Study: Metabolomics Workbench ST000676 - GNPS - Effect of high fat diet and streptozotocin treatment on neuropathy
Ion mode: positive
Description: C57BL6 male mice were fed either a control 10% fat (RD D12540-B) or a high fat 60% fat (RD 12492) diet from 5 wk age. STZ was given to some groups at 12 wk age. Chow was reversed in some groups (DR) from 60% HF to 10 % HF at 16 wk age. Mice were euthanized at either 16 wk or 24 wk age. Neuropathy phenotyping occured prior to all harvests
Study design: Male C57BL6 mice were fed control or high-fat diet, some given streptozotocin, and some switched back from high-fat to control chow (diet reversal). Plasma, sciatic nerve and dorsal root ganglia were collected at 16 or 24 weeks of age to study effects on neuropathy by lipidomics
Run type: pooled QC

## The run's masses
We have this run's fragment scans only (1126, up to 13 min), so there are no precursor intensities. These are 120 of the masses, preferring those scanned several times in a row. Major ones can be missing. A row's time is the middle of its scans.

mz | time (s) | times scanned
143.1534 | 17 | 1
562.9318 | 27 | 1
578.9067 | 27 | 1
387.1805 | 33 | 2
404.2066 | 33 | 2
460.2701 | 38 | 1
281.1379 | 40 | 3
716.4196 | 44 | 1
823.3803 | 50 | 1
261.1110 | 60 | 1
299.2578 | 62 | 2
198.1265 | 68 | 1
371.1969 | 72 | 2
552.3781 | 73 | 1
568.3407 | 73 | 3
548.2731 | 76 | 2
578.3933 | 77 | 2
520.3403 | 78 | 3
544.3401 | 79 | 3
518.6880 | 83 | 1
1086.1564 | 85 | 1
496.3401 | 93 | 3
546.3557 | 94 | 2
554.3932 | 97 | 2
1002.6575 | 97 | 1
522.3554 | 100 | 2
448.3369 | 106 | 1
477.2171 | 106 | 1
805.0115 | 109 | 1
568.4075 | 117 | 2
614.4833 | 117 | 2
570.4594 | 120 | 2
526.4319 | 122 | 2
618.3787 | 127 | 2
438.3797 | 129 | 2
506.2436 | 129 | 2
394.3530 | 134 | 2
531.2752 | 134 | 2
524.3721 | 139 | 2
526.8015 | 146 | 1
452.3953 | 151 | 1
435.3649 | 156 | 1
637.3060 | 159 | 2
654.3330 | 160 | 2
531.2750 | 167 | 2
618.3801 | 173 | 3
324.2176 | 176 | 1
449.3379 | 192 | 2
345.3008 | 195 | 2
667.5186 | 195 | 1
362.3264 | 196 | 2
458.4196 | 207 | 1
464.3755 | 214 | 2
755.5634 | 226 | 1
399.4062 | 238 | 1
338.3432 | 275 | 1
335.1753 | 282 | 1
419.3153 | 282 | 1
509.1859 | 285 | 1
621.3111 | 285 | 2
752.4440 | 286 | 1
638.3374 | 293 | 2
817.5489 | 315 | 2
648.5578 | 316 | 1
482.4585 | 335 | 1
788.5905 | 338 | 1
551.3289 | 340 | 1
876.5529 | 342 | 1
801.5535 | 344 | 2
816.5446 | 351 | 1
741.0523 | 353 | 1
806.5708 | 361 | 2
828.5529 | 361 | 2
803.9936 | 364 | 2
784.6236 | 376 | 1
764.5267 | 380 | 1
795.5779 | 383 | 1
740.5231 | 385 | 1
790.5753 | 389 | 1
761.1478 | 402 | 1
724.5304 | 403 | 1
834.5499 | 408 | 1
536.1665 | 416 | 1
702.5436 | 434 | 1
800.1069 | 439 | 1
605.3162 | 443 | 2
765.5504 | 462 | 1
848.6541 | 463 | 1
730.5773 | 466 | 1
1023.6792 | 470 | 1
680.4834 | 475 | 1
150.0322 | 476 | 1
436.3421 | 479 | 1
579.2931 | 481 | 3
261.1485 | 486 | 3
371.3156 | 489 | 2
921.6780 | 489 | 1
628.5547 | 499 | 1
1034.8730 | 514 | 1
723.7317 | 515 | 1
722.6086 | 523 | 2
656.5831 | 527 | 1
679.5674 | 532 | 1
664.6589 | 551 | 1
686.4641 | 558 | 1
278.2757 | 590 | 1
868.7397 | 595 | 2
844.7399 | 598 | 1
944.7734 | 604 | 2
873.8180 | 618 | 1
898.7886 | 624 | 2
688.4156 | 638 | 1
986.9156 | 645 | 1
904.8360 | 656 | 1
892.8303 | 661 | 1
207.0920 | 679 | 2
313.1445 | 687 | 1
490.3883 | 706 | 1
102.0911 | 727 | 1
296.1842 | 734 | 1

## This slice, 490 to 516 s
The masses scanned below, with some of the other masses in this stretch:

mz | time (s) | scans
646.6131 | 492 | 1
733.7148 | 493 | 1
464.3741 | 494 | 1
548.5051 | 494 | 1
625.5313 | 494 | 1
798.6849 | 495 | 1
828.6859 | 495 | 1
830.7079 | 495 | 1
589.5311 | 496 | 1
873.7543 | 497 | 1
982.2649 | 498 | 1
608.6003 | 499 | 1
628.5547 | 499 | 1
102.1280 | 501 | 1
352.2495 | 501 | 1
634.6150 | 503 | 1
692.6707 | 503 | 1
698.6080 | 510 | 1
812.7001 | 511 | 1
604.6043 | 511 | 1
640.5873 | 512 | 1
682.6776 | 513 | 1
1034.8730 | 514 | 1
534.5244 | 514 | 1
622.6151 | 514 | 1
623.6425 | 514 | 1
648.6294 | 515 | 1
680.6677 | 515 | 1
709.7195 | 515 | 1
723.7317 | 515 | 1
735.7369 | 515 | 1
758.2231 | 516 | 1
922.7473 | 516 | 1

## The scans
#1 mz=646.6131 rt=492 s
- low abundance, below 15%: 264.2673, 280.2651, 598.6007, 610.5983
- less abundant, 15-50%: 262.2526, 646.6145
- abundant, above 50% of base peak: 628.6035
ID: Likely formula C42H79NO3 ([M+H]+, ion C42H80NO3+). Class: Sphingolipids.
Fragment ions:
646.6145: C42H80NO3+ precursor
628.6035: C42H78NO2+ (H2O lost)
264.2673: C18H34N+
262.2526: C18H32N+

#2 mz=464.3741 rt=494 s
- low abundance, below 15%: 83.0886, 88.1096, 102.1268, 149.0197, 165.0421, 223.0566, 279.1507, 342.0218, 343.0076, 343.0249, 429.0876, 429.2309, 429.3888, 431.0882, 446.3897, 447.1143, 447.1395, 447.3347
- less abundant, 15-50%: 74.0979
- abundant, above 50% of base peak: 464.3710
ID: Ion formula probably C28H50NO4+. This scan alone may not settle the call.

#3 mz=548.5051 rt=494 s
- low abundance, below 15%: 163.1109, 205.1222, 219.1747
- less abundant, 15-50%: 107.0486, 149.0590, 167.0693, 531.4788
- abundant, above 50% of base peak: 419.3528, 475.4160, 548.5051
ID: [M+NH4]+ of C35H62O3; probably Irganox 1076, CCCCCCCCCCCCCCCCCCOC(=O)CCc1cc(C(C)(C)C)c(O)c(C(C)(C)C)c1 or a near isomer. Class: Fatty Acyls.
Fragment ions:
548.5051: C35H66NO3+ precursor
531.4788: C35H63O3+ (NH3 lost)
475.4160: C31H55O3+ (C4H11N lost)
419.3528: C27H47O3+ (C8H19N lost)
167.0693: C9H11O3+
163.1109: C11H15O+
149.0590: C9H9O2+
107.0486: C7H7O+

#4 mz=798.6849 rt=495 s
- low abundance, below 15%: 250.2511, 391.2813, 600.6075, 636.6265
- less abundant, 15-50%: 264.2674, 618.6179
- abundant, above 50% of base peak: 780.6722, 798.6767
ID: Likely formula C47H91NO8 ([M+H]+, ion C47H92NO8+). Class: Sphingolipids.
Fragment ions:
798.6767: C47H92NO8+ precursor
780.6722: C47H90NO7+ (H2O lost)
636.6265: C41H82NO3+ (C6H10O5 lost)
618.6179: C41H80NO2+ (C6H12O6 lost)
600.6075: C41H78NO+ (C6H14O7 lost)
391.2813: C24H39O4+
264.2674: C18H34N+
250.2511: C17H32N+

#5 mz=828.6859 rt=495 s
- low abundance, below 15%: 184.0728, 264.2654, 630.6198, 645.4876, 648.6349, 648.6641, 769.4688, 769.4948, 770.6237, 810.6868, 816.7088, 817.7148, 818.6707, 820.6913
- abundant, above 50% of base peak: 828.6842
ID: [M+H]+ of PC O-40:2, C48H94NO7P (rule-based lipid annotation). Sum composition; the individual chains are not resolved.
Fragment ions:
828.6842: C48H95NO7P+ precursor
648.6641: C43H86NO2+ (C5H9O5P lost)
645.4876: C36H70O7P+ (C12H25N lost)
630.6198: C42H80NO2+ (C6H15O5P lost)
184.0728: C5H15NO4P+

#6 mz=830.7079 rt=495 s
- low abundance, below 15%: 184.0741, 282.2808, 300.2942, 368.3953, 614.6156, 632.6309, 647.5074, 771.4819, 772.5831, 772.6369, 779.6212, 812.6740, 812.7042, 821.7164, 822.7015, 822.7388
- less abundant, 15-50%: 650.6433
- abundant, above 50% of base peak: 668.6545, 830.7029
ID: Likely formula C48H95NO9 ([M+H]+, ion C48H96NO9+). Class: Sphingolipids.
Fragment ions:
830.7029: C48H96NO9+ precursor
668.6545: C42H86NO4+ (C6H10O5 lost)
650.6433: C42H84NO3+ (C6H12O6 lost)
647.5074: C36H71O9+ (C12H25N lost)
632.6309: C42H82NO2+ (C6H14O7 lost)

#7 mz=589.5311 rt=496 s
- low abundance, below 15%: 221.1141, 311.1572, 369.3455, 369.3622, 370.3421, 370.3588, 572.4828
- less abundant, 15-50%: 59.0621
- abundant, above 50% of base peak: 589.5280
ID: Ion formula C37H69N2O3+; adduct and structure open. Another ion of the same compound would help confirm this.

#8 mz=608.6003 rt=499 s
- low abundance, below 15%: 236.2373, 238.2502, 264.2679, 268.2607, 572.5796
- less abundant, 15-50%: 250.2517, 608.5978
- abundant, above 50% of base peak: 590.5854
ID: Likely formula C39H77NO3 ([M+H]+, ion C39H78NO3+).
Fragment ions:
608.5978: C39H78NO3+ precursor
590.5854: C39H76NO2+ (H2O lost)
264.2679: C18H34N+
250.2517: C17H32N+
236.2373: C16H30N+

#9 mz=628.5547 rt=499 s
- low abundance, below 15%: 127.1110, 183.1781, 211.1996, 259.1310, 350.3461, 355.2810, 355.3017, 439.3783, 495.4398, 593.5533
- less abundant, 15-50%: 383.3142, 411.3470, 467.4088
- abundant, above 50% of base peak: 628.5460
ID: triacylglycerol; TG 34:0; C37H70O6; [M+NH4]+. Sum composition; the individual chains are not resolved.
Fragment ions:
628.5460: C37H74NO6+ precursor
495.4398: C31H59O4+ (C6H15NO2 lost)
467.4088: C29H55O4+ (C8H19NO2 lost)
439.3783: C27H51O4+ (C10H23NO2 lost)
411.3470: C25H47O4+
383.3142: C23H43O4+
127.1110: C8H15O+

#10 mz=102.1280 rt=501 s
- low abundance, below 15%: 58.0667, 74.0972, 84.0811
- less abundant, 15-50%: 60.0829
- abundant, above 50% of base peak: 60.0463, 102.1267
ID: Ion formula probably C6H16N+. Some main peaks are unassigned, so the spectrum may be mixed.

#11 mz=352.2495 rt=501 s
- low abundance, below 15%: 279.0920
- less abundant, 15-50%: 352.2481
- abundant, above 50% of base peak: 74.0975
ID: Ion formula C20H34NO4+; adduct and structure open. This scan alone may not settle the call.

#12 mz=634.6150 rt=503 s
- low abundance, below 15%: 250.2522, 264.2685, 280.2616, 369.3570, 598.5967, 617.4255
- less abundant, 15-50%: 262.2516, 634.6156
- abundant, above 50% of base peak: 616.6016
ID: Likely formula C41H79NO3 ([M+H]+, ion C41H80NO3+).
Fragment ions:
634.6156: C41H80NO3+ precursor
616.6016: C41H78NO2+ (H2O lost)
264.2685: C18H34N+
262.2516: C18H32N+
250.2522: C17H32N+

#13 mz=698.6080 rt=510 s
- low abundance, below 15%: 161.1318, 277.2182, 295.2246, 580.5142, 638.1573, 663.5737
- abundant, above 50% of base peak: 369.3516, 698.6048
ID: Likely formula C45H76O4 ([M+NH4]+, ion C45H80NO4+). Class: Steroids and steroid derivatives.
Fragment ions:
698.6048: C45H80NO4+ precursor
663.5737: C45H75O3+ (H2O + NH3 lost)
369.3516: C27H45+
295.2246: C18H31O3+

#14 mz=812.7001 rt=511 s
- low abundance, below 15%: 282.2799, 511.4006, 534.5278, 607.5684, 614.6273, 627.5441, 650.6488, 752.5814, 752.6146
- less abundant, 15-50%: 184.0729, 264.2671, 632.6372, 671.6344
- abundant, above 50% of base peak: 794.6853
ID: Likely formula C48H93NO8 ([M+H]+, ion C48H94NO8+). Class: Sphingolipids.
Fragment ions:
794.6853: C48H92NO7+ (H2O lost)
671.6344: C45H83O3+
632.6372: C42H82NO2+ (C6H12O6 lost)
264.2671: C18H34N+

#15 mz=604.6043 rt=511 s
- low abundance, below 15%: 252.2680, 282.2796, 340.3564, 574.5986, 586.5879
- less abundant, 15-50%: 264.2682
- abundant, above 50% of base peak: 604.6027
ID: Ion formula C40H78NO2+; adduct and structure open. Class: Sphingolipids.
Fragment ions:
604.6027: C40H78NO2+ precursor
586.5879: C40H76NO+ (H2O lost)
282.2796: C18H36NO+
264.2682: C18H34N+
252.2680: C17H34N+

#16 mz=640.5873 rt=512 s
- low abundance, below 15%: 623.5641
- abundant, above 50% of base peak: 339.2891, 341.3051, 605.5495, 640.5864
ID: diacylglycerol; DG 18:0_18:1; C39H74O5; [M+NH4]+.
Fragment ions:
640.5864: C39H78NO5+ precursor
605.5495: C39H73O4+ (H2O + NH3 lost)
341.3051: C21H41O3+
339.2891: C21H39O3+

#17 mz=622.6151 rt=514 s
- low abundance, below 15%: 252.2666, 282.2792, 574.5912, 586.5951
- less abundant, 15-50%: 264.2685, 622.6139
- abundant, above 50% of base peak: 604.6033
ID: The fragments point to ceramide: Cer 18:1;O2/22:0, C40H79NO3, [M+H]+.
Fragment ions:
622.6139: C40H80NO3+ precursor
604.6033: C40H78NO2+ (H2O lost)
586.5951: C40H76NO+ (2 H2O lost)
282.2792: C18H36NO+
264.2685: C18H34N+

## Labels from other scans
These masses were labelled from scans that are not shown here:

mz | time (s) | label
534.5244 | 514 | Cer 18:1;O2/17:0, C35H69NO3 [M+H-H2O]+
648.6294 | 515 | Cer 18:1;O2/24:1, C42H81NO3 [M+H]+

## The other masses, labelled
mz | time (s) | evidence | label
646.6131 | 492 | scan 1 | probably C42H79NO3 [M+H]+
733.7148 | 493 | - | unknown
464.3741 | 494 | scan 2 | tentatively C28H50NO4+
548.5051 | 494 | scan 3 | likely Irganox 1076 or an isomer, C35H62O3 [M+NH4]+, usually a lab contaminant
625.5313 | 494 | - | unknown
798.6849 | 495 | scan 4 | probably C47H91NO8 [M+H]+
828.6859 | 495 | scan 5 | PC O-40:2, C48H94NO7P [M+H]+
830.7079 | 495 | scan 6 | probably C48H95NO9 [M+H]+
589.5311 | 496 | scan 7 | probably C37H69N2O3+
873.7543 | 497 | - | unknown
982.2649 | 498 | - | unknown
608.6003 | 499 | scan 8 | probably C39H77NO3 [M+H]+
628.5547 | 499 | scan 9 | TG 34:0, C37H70O6 [M+NH4]+
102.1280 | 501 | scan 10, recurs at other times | tentatively C6H16N+ (the spectrum may be mixed) (perhaps background, or a peak's tail)
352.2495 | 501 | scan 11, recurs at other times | probably C20H34NO4+ (perhaps background, or a peak's tail)
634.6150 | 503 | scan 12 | probably C41H79NO3 [M+H]+
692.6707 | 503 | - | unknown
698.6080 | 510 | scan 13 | probably C45H76O4 [M+NH4]+
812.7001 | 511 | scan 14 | probably C48H93NO8 [M+H]+
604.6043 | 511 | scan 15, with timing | probably [M+H-H2O]+ of the molecule that gives 622.6151 (Cer 18:1;O2/22:0)
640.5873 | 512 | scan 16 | DG 18:0_18:1, C39H74O5 [M+NH4]+
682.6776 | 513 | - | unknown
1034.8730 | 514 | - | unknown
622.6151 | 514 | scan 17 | Cer 18:1;O2/22:0, C40H79NO3 [M+H]+
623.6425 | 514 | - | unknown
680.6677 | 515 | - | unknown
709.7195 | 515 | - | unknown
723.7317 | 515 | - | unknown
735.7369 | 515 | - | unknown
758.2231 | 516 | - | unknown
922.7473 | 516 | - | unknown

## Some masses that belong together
- At 514 s, 2 masses probably come from one molecule, Cer 18:1;O2/22:0 (C40H79NO3): 622.6151 [M+H]+ and 604.6043 [M+H-H2O]+.